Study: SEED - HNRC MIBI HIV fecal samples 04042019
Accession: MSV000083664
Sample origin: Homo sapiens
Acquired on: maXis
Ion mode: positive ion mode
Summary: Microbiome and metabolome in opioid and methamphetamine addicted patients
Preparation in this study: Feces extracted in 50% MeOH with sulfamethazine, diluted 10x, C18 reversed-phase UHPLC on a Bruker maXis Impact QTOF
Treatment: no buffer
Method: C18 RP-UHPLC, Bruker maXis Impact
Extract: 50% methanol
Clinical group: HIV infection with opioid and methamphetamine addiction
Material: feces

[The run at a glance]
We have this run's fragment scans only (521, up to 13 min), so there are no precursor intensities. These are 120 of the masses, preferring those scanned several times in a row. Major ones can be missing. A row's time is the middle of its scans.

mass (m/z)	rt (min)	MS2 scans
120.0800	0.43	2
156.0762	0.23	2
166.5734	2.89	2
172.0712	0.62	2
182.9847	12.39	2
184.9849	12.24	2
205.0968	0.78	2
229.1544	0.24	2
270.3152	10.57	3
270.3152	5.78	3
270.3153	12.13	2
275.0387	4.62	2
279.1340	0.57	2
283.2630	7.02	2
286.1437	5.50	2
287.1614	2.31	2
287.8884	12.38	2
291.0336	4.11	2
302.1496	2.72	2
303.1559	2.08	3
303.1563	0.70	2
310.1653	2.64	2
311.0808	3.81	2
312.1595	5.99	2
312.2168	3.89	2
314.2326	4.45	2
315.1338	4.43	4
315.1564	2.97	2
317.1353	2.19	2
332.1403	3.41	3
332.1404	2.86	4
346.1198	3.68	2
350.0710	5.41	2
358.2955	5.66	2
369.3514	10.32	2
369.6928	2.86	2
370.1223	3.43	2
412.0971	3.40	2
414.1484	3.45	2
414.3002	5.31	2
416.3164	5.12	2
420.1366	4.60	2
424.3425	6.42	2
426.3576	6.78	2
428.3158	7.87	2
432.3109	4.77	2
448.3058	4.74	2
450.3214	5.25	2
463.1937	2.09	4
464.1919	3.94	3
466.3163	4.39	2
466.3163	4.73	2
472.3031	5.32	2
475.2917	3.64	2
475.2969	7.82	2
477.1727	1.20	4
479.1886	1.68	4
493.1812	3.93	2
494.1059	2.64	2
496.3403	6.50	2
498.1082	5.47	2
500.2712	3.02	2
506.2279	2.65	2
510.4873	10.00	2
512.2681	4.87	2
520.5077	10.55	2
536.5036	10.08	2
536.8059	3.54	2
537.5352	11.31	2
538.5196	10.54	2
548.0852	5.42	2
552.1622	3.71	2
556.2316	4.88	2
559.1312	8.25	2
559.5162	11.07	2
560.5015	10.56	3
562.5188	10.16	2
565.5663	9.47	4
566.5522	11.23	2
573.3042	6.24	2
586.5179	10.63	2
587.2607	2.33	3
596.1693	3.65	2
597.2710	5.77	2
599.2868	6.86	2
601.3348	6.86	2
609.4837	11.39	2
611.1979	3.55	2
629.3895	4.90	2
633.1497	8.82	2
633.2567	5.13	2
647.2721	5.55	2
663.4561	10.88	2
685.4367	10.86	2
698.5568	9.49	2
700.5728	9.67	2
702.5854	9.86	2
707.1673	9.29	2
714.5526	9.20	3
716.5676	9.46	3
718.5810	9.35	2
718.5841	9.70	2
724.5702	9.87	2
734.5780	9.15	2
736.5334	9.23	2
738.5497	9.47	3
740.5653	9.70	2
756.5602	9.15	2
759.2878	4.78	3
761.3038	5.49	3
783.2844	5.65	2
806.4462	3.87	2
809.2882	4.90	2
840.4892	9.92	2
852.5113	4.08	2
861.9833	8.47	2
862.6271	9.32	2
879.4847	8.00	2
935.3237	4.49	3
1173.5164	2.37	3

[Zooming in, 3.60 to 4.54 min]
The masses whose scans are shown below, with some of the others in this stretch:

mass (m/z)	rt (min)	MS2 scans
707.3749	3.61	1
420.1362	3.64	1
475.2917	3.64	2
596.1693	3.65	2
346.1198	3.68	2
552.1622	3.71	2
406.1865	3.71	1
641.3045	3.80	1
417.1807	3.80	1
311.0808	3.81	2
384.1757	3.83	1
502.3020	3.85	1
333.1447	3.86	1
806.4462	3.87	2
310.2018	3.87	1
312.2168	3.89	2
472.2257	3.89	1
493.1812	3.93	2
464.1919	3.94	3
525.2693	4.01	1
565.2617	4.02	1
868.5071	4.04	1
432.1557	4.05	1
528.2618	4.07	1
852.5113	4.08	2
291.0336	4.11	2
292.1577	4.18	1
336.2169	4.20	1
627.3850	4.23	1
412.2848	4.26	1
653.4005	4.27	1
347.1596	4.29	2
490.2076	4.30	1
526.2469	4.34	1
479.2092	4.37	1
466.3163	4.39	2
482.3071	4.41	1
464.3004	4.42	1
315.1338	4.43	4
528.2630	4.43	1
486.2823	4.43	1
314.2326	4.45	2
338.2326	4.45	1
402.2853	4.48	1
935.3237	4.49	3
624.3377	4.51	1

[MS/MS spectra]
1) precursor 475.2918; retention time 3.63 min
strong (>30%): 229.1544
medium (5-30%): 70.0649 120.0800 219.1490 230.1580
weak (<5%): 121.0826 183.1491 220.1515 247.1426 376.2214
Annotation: C25H39N4O5+; most likely C25H38N4O5 as [M+H]+. No structure assigned. Estimated probability 1.00.
Candidates for C25H38N4O5 [M+H]+, with the chance of each: CCC(C)C(NC(=O)C1CCCN1C(=O)C(Cc1ccccc1)NC(=O)C(N)C(C)C)C(=O)O (in silico): 0.12; CC(C)CC(NC(=O)C1CCCN1C(=O)C(Cc1ccccc1)NC(=O)C(N)C(C)C)C(=O)O (in silico): 0.05; something else: 0.83
Peak formulas, by exact mass: 376.2214 C20H30N3O4+ (C5H9NO lost); 229.1544 C11H21N2O3+; 219.1490 C13H19N2O+; 120.0800 C8H10N+; 70.0649 C4H8N+

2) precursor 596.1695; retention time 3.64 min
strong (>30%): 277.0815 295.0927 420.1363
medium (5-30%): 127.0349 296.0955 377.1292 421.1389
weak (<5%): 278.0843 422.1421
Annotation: C26H28F2N3O11+; most likely C26H27F2N3O11 as [M+H]+. No structure assigned. Estimated probability 0.81.
Candidates for C26H27F2N3O11 [M+H]+, with the chance of each: CC1CCOC2Cn3cc(C(=O)NCc4ccc(F)cc4F)c(=O)c(OC4OC(C(=O)O)C(O)C(O)C4O)c3C(=O)N12: 0.44; something else: 0.56

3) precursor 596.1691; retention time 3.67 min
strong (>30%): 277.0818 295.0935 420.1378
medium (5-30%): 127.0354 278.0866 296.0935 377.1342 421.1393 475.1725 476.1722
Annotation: C26H28F2N3O11+; most likely C26H27F2N3O11 as [M+H]+. No structure assigned. Estimated probability 0.79.
Candidates for C26H27F2N3O11 [M+H]+, with the chance of each: CC1CCOC2Cn3cc(C(=O)NCc4ccc(F)cc4F)c(=O)c(OC4OC(C(=O)O)C(O)C(O)C4O)c3C(=O)N12: 0.44; something else: 0.56
Peak formulas, by exact mass: 296.0935 C11H16F2NO6+

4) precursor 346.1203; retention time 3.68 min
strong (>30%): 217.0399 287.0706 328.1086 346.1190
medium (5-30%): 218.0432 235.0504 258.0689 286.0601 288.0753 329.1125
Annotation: Likely 3-oxociprofloxacin, O=C1CN(c2cc3c(cc2F)c(=O)c(C(=O)O)cn3C2CC2)CCN1 (C17H16FN3O4, [M+H]+). Estimated probability 0.72. Likely class: Quinolines and derivatives.
Candidates for C17H16FN3O4 [M+H]+, with the chance of each: 3-oxociprofloxacin, O=C1CN(c2cc3c(cc2F)c(=O)c(C(=O)O)cn3C2CC2)CCN1: 0.72; something else: 0.28
Peak formulas, by exact mass: 346.1190 C17H17FN3O4+ precursor; 328.1086 C17H15FN3O3+ (H2O lost); 287.0706 C16H12FO4+ (CH5N3 lost); 286.0601 C14H9FN3O3+ (C3H8O lost); 258.0689 C15H11FO3+•

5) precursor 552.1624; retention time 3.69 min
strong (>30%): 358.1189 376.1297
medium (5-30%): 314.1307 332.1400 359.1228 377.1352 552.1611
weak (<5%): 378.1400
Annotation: Best ion formula, uncertain: C24H27FN3O11+. Estimated probability 0.53.
Peak formulas, by exact mass: 552.1611 C24H27FN3O11+ precursor; 376.1297 C18H19FN3O5+; 332.1400 C17H19FN3O3+

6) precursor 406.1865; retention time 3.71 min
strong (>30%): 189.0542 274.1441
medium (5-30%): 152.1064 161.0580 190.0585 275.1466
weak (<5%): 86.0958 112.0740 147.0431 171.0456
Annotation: Neutral losses: C5H8O4 to 274.1441. Small ions: 152.1064 C9H14NO+.

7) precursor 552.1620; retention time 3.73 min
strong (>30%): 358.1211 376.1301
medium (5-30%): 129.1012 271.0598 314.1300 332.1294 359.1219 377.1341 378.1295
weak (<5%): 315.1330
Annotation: Best ion formula, uncertain: C24H27FN3O11+. Estimated probability 0.53.
Peak formulas, by exact mass: 358.1211 C23H17FNO2+; 129.1012 C6H13N2O+

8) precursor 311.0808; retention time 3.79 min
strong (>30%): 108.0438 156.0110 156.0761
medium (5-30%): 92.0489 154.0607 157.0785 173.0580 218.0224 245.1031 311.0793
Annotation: The ion is C12H15N4O4S+. Estimated probability 1.00. Likely class: Benzene and substituted derivatives.
Peak formulas, by exact mass: 311.0793 C12H15N4O4S+ precursor; 245.1031 C12H13N4O2+ (H2O2S lost); 218.0224 C6H8N3O4S+ (C6H7N lost); 156.0761 C6H10N3O2+; 156.0110 C6H6NO2S+; 154.0607 C6H8N3O2+; 108.0438 C6H6NO+; 92.0489 C6H6N+

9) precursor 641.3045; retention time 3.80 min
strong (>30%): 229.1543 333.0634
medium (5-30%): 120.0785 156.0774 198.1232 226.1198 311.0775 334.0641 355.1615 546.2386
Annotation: Ranked ion formulas (unconfirmed): C32H46N2NaO10+ 0.10.

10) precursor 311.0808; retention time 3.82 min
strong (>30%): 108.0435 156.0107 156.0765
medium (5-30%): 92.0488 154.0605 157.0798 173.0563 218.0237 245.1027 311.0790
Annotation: The ion is C12H15N4O4S+. Estimated probability 1.00. Likely class: Benzene and substituted derivatives.
Peak formulas, by exact mass: 311.0790 C12H15N4O4S+ precursor; 245.1027 C12H13N4O2+ (H2O2S lost); 156.0765 C6H10N3O2+; 156.0107 C6H6NO2S+; 154.0605 C6H8N3O2+; 108.0435 C6H6NO+; 92.0488 C6H6N+

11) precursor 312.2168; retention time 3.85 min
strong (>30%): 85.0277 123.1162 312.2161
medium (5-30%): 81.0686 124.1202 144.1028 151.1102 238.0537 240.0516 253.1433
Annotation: [M+H]+ of CAR 10:2, C17H29NO4 (rule-based lipid annotation). Double-bond position and branching are not determined.
Peak formulas, by exact mass: 312.2161 C17H30NO4+ precursor; 253.1433 C14H21O4+ (C3H9N lost); 151.1102 C10H15O+; 123.1162 C9H15+; 85.0277 C4H5O2+; 81.0686 C6H9+

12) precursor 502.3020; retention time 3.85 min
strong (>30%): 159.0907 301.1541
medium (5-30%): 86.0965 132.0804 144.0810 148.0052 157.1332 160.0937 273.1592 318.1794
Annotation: C26H40N5O5+; most likely C26H39N5O5 as [M+H]+. No structure assigned. Estimated probability 0.98. Likely class: Polypeptides.
Peak formulas, by exact mass: 318.1794 C17H24N3O3+; 301.1541 C17H21N2O3+; 273.1592 C16H21N2O2+; 159.0907 C10H11N2+; 157.1332 C8H17N2O+; 144.0810 C10H10N+; 132.0804 C9H10N+; 86.0965 C5H12N+

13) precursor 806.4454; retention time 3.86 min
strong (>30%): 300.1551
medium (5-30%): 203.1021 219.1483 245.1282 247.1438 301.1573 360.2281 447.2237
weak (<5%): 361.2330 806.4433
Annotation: C42H60N7O9+; most likely C42H59N7O9 as [M+H]+. No structure assigned. Estimated probability 0.90. Likely class: Polypeptides. A better scan would help confirm this.
Peak formulas, by exact mass: 806.4433 C42H60N7O9+ precursor; 247.1438 C14H19N2O2+; 245.1282 C14H17N2O2+; 219.1483 C13H19N2O+; 203.1021 C8H15N2O4+

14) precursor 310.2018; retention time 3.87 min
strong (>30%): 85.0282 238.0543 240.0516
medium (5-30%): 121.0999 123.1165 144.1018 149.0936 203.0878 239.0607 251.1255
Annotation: Level 3: CAR 10:3 | C17H27NO4 | [M+H]+. The chain is known only by its carbons and double bonds.
Peak formulas, by exact mass: 251.1255 C14H19O4+ (C3H9N lost); 144.1018 C7H14NO2+; 123.1165 C9H15+; 121.0999 C9H13+; 85.0282 C4H5O2+

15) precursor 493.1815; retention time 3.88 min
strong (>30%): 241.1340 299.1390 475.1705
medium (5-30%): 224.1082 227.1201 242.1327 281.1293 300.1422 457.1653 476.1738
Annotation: Neutral losses: H2O to 475.1705. Ranked ion formulas (unconfirmed): C23H28F2N4O4P+ 0.16.

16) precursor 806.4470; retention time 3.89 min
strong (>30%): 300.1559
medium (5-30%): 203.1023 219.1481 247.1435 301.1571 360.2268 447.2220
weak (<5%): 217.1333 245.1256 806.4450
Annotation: C42H60N7O9+; most likely C42H59N7O9 as [M+H]+. No structure assigned. Estimated probability 0.93. Likely class: Polypeptides.
Peak formulas, by exact mass: 806.4450 C42H60N7O9+ precursor; 447.2220 C22H31N4O6+; 360.2268 C20H30N3O3+; 300.1559 C14H18N7O+; 247.1435 C14H19N2O2+; 219.1481 C13H19N2O+; 217.1333 C13H17N2O+

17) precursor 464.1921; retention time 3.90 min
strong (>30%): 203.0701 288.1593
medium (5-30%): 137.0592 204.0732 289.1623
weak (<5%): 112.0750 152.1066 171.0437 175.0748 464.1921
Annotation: C23H30NO9+; most likely C23H29NO9 as [M+H]+. No structure assigned. Estimated probability 0.97. Likely class: Organooxygen compounds.
Candidates for C23H29NO9 [M+H]+, with the chance of each: COc1cc(C=CC=CC(=O)N2CCCCC2)ccc1OC1OC(C(=O)O)C(O)C(O)C1O (in silico): 0.21; COc1ccc(C=CC=CC(=O)N2CCCCC2)cc1OC1OC(C(=O)O)C(O)C(O)C1O (in silico): 0.03; something else: 0.76
Peak formulas, by exact mass: 464.1921 C23H30NO9+ precursor; 288.1593 C17H22NO3+; 203.0701 C12H11O3+; 152.1066 C9H14NO+; 137.0592 C8H9O2+

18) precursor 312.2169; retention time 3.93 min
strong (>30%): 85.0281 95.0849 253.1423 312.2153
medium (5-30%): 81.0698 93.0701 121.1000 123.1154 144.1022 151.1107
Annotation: Fragments are those of a acylcarnitine. Mass fits CAR 10:2, C17H29NO4, as [M+H]+. The chain is known only by its carbons and double bonds.
Peak formulas, by exact mass: 312.2153 C17H30NO4+ precursor; 253.1423 C14H21O4+ (C3H9N lost); 151.1107 C10H15O+; 144.1022 C7H14NO2+; 123.1154 C9H15+; 121.1000 C9H13+; 95.0849 C7H11+; 93.0701 C7H9+; 85.0281 C4H5O2+; 81.0698 C6H9+

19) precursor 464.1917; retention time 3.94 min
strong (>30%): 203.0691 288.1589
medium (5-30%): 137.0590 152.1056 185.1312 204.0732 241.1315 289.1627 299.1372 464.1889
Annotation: C23H30NO9+; most likely C23H29NO9 as [M+H]+. No structure assigned. Estimated probability 0.95. Likely class: Organooxygen compounds.
Candidates for C23H29NO9 [M+H]+, with the chance of each: COc1cc(C=CC=CC(=O)N2CCCCC2)ccc1OC1OC(C(=O)O)C(O)C(O)C1O (in silico): 0.21; COc1ccc(C=CC=CC(=O)N2CCCCC2)cc1OC1OC(C(=O)O)C(O)C(O)C1O (in silico): 0.03; something else: 0.76
Peak formulas, by exact mass: 464.1889 C23H30NO9+ precursor; 288.1589 C17H22NO3+; 203.0691 C12H11O3+; 185.1312 C14H17+; 152.1056 C9H14NO+; 137.0590 C8H9O2+

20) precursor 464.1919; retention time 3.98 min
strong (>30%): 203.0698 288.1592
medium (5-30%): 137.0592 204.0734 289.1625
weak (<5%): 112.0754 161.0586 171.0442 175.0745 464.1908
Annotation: C23H30NO9+; most likely C23H29NO9 as [M+H]+. No structure assigned. Estimated probability 0.97. Likely class: Organooxygen compounds.
Candidates for C23H29NO9 [M+H]+, with the chance of each: COc1cc(C=CC=CC(=O)N2CCCCC2)ccc1OC1OC(C(=O)O)C(O)C(O)C1O (in silico): 0.21; COc1ccc(C=CC=CC(=O)N2CCCCC2)cc1OC1OC(C(=O)O)C(O)C(O)C1O (in silico): 0.03; something else: 0.76
Peak formulas, by exact mass: 464.1908 C23H30NO9+ precursor; 288.1592 C17H22NO3+; 203.0698 C12H11O3+; 137.0592 C8H9O2+

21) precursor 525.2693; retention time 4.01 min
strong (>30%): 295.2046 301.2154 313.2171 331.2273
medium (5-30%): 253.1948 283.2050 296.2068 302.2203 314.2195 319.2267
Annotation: C27H41O10+; most likely C27H40O10 as [M+H]+. No structure assigned. Estimated probability 0.79. Likely class: Steroids and steroid derivatives.
Candidates for C27H40O10 [M+H]+, with the chance of each: CC12CC(=O)C3C(CCC4CC(O)CCC43C)C1CCC2C(=O)COC1OC(C(=O)O)C(O)C(O)C1O: 0.08; CC12CC(=O)C3C(CCC4CC(OC5OC(C(=O)O)C(O)C(O)C5O)CCC43C)C1CCC2C(=O)CO: 0.07; CC12CCC(=O)CC1CCC1C2CCC2(C)C1CCC2(O)C(=O)COC1OC(C(=O)O)C(O)C(O)C1O (in silico): 0.03; something else: 0.82
Peak formulas, by exact mass: 319.2267 C20H31O3+; 301.2154 C20H29O2+; 295.2046 C21H27O+; 283.2050 C20H27O+; 253.1948 C19H25+

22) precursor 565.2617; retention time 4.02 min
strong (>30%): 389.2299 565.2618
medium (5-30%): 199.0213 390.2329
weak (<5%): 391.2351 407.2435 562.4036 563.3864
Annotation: C27H42NaO11+; most likely C27H42O11 as [M+Na]+. No structure assigned. Estimated probability 0.99. Likely class: Steroids and steroid derivatives.
Candidates for C27H42O11 [M+Na]+, with the chance of each: Cortolone-3-glucuronide, CC12CC(OC3OC(C(=O)O)C(O)C(O)C3O)CCC1CCC1C2C(=O)CC2(C)C1CCC2(O)C(O)CO: 0.21; CC12CCC(O)CC1CCC1C2C(O)CC2(C)C1CCC2(O)C(=O)COC1OC(C(=O)O)C(O)C(O)C1O: 0.11; CC12CCC(OC3OC(C(=O)O)C(O)C(O)C3O)CC1CCC1C2C(O)CC2(C)C1CCC2(O)C(=O)CO: 0.08; CC12CC(=O)C(OC3OC(C(=O)O)C(O)C(O)C3O)CC1CCC1C2C(O)CC2(C)C1CCC2(O)CCO: 0.05; something else: 0.55
Peak formulas, by exact mass: 565.2618 C27H42NaO11+ precursor; 199.0213 C6H8NaO6+

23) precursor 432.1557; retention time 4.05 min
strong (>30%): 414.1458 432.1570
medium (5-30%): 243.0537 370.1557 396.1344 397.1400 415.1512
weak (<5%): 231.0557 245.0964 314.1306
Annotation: [M+H]+ of C21H22FN3O6; best candidate, uncertain: O=C(O)CCC(=O)N1CCN(c2cc3c(cc2F)c(=O)c(C(=O)O)cn3C2CC2)CC1. Estimated probability 0.68. Likely class: Quinolines and derivatives.
Candidates for C21H22FN3O6 [M+H]+, with the chance of each: O=C(O)CCC(=O)N1CCN(c2cc3c(cc2F)c(=O)c(C(=O)O)cn3C2CC2)CC1: 0.68; something else: 0.32
Peak formulas, by exact mass: 432.1570 C21H23FN3O6+ precursor; 414.1458 C21H21FN3O5+ (H2O lost); 396.1344 C21H19FN3O4+ (2 H2O lost); 370.1557 C20H21FN3O3+ (CH2O3 lost); 243.0537 C10H10FNO5+•; 231.0557 C12H8FN2O2+

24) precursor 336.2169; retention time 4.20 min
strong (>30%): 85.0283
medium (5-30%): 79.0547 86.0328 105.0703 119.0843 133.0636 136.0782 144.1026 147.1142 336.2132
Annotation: The ion is C19H30NO4+. Estimated probability 0.98. Likely class: Fatty Acyls. A better scan would help confirm this.
Peak formulas, by exact mass: 336.2132 C19H30NO4+ precursor; 133.0636 C9H9O+; 119.0843 C9H11+; 105.0703 C8H9+; 85.0283 C4H5O2+; 79.0547 C6H7+

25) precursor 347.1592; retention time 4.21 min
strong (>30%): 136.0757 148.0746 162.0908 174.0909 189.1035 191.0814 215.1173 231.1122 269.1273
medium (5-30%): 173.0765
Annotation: The ion is C18H23N2O5+. Estimated probability 0.91.
Peak formulas, by exact mass: 269.1273 C16H17N2O2+ (C2H6O3 lost); 231.1122 C13H15N2O2+; 215.1173 C13H15N2O+; 191.0814 C10H11N2O2+; 174.0909 C11H12NO+; 162.0908 C10H12NO+; 148.0746 C9H10NO+; 136.0757 C8H10NO+

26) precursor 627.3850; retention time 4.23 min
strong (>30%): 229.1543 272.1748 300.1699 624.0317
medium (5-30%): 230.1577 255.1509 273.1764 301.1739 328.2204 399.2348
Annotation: C33H51N6O6+; most likely C33H50N6O6 as [M+H]+. No structure assigned. Estimated probability 0.98. Likely class: Polypeptides.
Peak formulas, by exact mass: 300.1699 C17H22N3O2+; 272.1748 C16H22N3O+; 229.1543 C11H21N2O3+

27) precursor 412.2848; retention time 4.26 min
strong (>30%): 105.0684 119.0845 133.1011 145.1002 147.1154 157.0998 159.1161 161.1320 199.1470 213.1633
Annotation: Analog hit: Glycoursodeoxycholic acid | CC(CCC(=O)NCC(=O)O)C1CCC2C3C(O)CC4CC(O)CCC4(C)C3CCC12C | [M+H-2H2O]+ | delta -2.0157 | -H2. Ion formula C26H38NO3+. Treat the relationship as a lead only.
Peak formulas, by exact mass: 213.1633 C16H21+; 199.1470 C15H19+; 161.1320 C12H17+; 159.1161 C12H15+; 157.0998 C12H13+; 147.1154 C11H15+; 145.1002 C11H13+; 133.1011 C10H13+; 119.0845 C9H11+

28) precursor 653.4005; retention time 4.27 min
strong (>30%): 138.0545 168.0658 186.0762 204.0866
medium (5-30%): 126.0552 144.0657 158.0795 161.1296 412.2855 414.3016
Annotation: C34H57N2O10+; most likely C34H56N2O10 as [M+H]+. No structure assigned. Estimated probability 0.96. Likely class: Steroids and steroid derivatives.
Peak formulas, by exact mass: 204.0866 C8H14NO5+; 186.0762 C8H12NO4+; 168.0658 C8H10NO3+; 144.0657 C6H10NO3+; 138.0545 C7H8NO2+; 126.0552 C6H8NO2+

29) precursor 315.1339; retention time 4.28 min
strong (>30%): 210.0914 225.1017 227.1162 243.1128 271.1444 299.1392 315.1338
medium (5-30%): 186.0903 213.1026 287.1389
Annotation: C17H19N2O4+; most likely C17H18N2O4 as [M+H]+. No structure assigned. Estimated probability 0.81.
Peak formulas, by exact mass: 315.1338 C17H19N2O4+ precursor; 287.1389 C16H19N2O3+ (CO lost); 271.1444 C16H19N2O2+ (CO2 lost); 243.1128 C14H15N2O2+ (C3H4O2 lost); 227.1162 C14H15N2O+ (C3H4O3 lost); 225.1017 C14H13N2O+ (C3H6O3 lost); 210.0914 C14H12NO+; 186.0903 C12H12NO+

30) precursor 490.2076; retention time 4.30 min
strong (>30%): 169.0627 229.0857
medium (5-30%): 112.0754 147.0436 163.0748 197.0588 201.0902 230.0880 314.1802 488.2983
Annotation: C25H32NO9+; most likely C25H31NO9 as [M+H]+. No structure assigned. Estimated probability 0.86.
Candidates for C25H31NO9 [M+H]+, with the chance of each: COc1cc(C=CC=CC=CC(=O)N2CCCCC2)ccc1OC1OC(C(=O)O)C(O)C(O)C1O (in silico): 0.15; something else: 0.85
Peak formulas, by exact mass: 229.0857 C14H13O3+; 201.0902 C13H13O2+; 197.0588 C13H9O2+; 163.0748 C10H11O2+; 147.0436 C9H7O2+; 112.0754 C6H10NO+

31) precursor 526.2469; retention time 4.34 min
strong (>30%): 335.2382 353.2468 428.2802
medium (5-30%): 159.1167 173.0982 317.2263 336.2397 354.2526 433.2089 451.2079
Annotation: Best ion formula, uncertain: C26H40NO8S+. Estimated probability 0.72. Likely class: Steroids and steroid derivatives.
Candidates, with the chance of each: Glycocholenate sulfate, CC(C=CC(=O)NCC(=O)O)C1CCC2C3C(O)CC4CC(OS(=O)(=O)O)CCC4(C)C3CC(O)C12C as [M+H-H2O]+: 0.15; CC(CCC(=O)NCC(=O)O)C1CCC2C3C(=O)C=C4CC(OS(=O)(=O)O)CCC4(C)C3CCC12C as [M+H]+: 0.14; something else: 0.71
Peak formulas, by exact mass: 433.2089 C23H31NO7+•; 353.2468 C24H33O2+; 335.2382 C21H35OS+; 317.2263 C24H29+; 173.0982 C9H17OS+; 159.1167 C12H15+

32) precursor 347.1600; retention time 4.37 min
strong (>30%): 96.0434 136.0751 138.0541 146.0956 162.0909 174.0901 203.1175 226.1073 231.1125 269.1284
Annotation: Best ion formula, uncertain: C18H23N2O5+. Estimated probability 0.75.
Peak formulas, by exact mass: 269.1284 C16H17N2O2+ (C2H6O3 lost); 231.1125 C13H15N2O2+; 226.1073 C11H16NO4+; 203.1175 C12H15N2O+; 174.0901 C11H12NO+; 162.0909 C10H12NO+; 146.0956 C10H12N+; 138.0541 C7H8NO2+; 136.0751 C8H10NO+; 96.0434 C5H6NO+

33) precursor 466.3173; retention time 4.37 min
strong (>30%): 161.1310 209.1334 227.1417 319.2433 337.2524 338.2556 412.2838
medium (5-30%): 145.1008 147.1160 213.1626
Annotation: [M+H]+ of C26H43NO6; best candidate, uncertain: glycocholic acid, CC(CCC(=O)NCC(=O)O)C1CCC2C3C(O)CC4CC(O)CCC4(C)C3CC(O)C12C. Estimated probability 0.53. Likely class: Steroids and steroid derivatives.
Candidates for C26H43NO6 [M+H]+, with the chance of each: glycocholic acid, CC(CCC(=O)NCC(=O)O)C1CCC2C3C(O)CC4CC(O)CCC4(C)C3CC(O)C12C: 0.53; CC(CCC(=O)NCC(=O)O)C1CCC2C3(O)CCC4CC(O)CCC4(C)C3CC(O)C12C: 0.07; glycohyocholic acid, CC(CCC(=O)NCC(=O)O)C1CCC2C3C(O)C(O)C4CC(O)CCC4(C)C3CCC12C: 0.06; something else: 0.34
Peak formulas, by exact mass: 412.2838 C26H38NO3+ (3 H2O lost); 337.2524 C24H33O+; 227.1417 C16H19O+; 213.1626 C16H21+; 161.1310 C12H17+; 147.1160 C11H15+; 145.1008 C11H13+

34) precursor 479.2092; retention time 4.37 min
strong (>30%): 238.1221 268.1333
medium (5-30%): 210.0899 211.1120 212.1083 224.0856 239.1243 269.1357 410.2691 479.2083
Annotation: C28H32ClN2O3+; most likely C28H31ClN2O3 as [M+H]+. No structure assigned. Estimated probability 0.96. Likely class: Benzene and substituted derivatives.
Peak formulas, by exact mass: 479.2083 C28H32ClN2O3+ precursor; 268.1333 C17H18NO2+; 238.1221 C16H16NO+; 211.1120 C15H15O+; 210.0899 C14H12NO+

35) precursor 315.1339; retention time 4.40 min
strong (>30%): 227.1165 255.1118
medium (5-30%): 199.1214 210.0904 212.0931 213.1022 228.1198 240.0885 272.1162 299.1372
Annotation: C17H19N2O4+; most likely C17H18N2O4 as [M+H]+. No structure assigned. Estimated probability 0.90.
Peak formulas, by exact mass: 255.1118 C15H15N2O2+ (C2H4O2 lost); 240.0885 C14H12N2O2+•; 227.1165 C14H15N2O+ (C3H4O3 lost); 213.1022 C13H13N2O+; 212.0931 C13H12N2O+•; 210.0904 C14H12NO+; 199.1214 C13H15N2+

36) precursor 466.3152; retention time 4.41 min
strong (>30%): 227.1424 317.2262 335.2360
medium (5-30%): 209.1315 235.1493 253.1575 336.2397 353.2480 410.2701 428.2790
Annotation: The ion is C26H44NO6+. Estimated probability 0.98. Likely class: Steroids and steroid derivatives.
Peak formulas, by exact mass: 335.2360 C24H31O+; 317.2262 C24H29+; 253.1575 C18H21O+; 227.1424 C16H19O+; 209.1315 C16H17+

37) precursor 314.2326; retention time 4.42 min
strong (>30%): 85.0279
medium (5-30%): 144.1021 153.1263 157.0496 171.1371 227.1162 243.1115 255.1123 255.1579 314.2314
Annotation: Lipid: CAR 10:1 (C17H31NO4, [M+H]+). Double-bond position and branching are not determined.
Peak formulas, by exact mass: 314.2314 C17H32NO4+ precursor; 255.1579 C14H23O4+ (C3H9N lost); 171.1371 C10H19O2+; 157.0496 C7H9O4+; 153.1263 C10H17O+; 144.1021 C7H14NO2+; 85.0279 C4H5O2+

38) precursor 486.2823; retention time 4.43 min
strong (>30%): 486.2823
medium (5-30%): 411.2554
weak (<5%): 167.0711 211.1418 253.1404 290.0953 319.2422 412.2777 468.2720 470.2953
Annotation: Best ion formula, uncertain: C26H41NNaO6+.

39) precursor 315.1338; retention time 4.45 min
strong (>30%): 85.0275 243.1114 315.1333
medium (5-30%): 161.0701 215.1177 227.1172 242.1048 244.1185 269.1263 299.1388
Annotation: C17H19N2O4+; most likely C17H18N2O4 as [M+H]+. No structure assigned. Estimated probability 0.78.
Peak formulas, by exact mass: 315.1333 C17H19N2O4+ precursor; 269.1263 C16H17N2O2+ (CH2O2 lost); 244.1185 C14H16N2O2+•; 243.1114 C14H15N2O2+ (C3H4O2 lost); 242.1048 C14H14N2O2+•; 227.1172 C14H15N2O+ (C3H4O3 lost); 215.1177 C13H15N2O+; 161.0701 C9H9N2O+; 85.0275 C4H5O2+

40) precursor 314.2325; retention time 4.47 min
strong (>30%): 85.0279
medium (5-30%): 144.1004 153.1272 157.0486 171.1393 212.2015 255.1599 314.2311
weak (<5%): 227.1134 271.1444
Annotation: Lipid: CAR 10:1 (C17H31NO4, [M+H]+). The chain is known only by its carbons and double bonds.
Peak formulas, by exact mass: 314.2311 C17H32NO4+ precursor; 157.0486 C7H9O4+; 153.1272 C10H17O+; 144.1004 C7H14NO2+; 85.0279 C4H5O2+

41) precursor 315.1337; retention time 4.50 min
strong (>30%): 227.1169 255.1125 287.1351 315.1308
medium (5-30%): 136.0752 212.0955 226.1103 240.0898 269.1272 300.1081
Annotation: C17H19N2O4+; most likely C17H18N2O4 as [M+H]+. No structure assigned. Estimated probability 0.88.
Candidates for C17H18N2O4 [M+H]+, with the chance of each: C=CC1=C(C)C(=O)NC1=Cc1[nH]c(C=O)c(CCC(=O)O)c1C: 0.18; C=CC1=C(C)C(=Cc2[nH]c(C=O)c(CCC(=O)O)c2C)NC1=O: 0.09; something else: 0.73
Peak formulas, by exact mass: 315.1308 C17H19N2O4+ precursor; 300.1081 C16H16N2O4+•; 269.1272 C16H17N2O2+ (CH2O2 lost); 255.1125 C15H15N2O2+ (C2H4O2 lost); 227.1169 C14H15N2O+ (C3H4O3 lost); 226.1103 C14H14N2O+•; 136.0752 C8H10NO+

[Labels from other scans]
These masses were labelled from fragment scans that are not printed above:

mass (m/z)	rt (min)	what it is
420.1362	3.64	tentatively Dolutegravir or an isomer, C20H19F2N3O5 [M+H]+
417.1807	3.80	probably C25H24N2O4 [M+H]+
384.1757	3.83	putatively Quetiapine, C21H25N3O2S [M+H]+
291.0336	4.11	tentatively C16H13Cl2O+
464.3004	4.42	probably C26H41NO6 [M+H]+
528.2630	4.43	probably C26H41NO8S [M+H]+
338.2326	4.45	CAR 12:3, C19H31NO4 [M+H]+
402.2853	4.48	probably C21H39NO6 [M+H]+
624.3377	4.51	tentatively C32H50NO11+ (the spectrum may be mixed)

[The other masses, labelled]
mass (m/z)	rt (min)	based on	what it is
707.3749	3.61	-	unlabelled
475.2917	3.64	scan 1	probably C25H38N4O5 [M+H]+
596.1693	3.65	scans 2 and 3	probably C26H27F2N3O11 [M+H]+
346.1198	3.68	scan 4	likely 3-oxociprofloxacin, C17H16FN3O4 [M+H]+
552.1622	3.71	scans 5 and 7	tentatively C24H27FN3O11+
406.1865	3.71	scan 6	unlabelled
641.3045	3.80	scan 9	unlabelled
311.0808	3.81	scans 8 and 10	C12H15N4O4S+
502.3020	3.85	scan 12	probably C26H39N5O5 [M+H]+
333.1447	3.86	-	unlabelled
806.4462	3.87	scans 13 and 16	probably C42H59N7O9 [M+H]+
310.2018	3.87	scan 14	CAR 10:3, C17H27NO4 [M+H]+
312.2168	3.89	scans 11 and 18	CAR 10:2, C17H29NO4 [M+H]+
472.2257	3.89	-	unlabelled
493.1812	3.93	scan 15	unlabelled
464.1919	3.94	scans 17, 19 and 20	probably C23H29NO9 [M+H]+
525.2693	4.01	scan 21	probably C27H40O10 [M+H]+
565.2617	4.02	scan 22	probably C27H42O11 [M+Na]+
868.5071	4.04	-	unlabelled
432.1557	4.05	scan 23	tentatively O=C(O)CCC(=O)N1CCN(c2cc3c(cc2F)c(=O)c(C(=O)O)cn3C2CC2)CC1, C21H22FN3O6 [M+H]+
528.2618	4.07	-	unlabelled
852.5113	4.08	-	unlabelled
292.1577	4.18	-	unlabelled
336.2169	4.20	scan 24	probably C19H30NO4+
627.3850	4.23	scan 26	probably C33H50N6O6 [M+H]+
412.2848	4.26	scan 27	C26H38NO3+
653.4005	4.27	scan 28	probably C34H56N2O10 [M+H]+
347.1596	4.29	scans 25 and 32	C18H23N2O5+
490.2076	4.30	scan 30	probably C25H31NO9 [M+H]+
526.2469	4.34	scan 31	tentatively C26H40NO8S+
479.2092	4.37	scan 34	probably C28H31ClN2O3 [M+H]+
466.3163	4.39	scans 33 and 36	tentatively glycocholic acid, C26H43NO6 [M+H]+
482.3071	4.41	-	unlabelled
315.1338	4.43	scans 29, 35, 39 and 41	probably C17H18N2O4 [M+H]+
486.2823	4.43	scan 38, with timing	probably [M+Na]+ of the molecule that gives 464.3004 (C26H41NO6)
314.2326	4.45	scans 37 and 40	CAR 10:1, C17H31NO4 [M+H]+
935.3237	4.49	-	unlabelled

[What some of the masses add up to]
- At 4.42 min, 2 masses probably come from one molecule, C26H41NO6: 464.3004 [M+H]+ and 486.2823 [M+Na]+.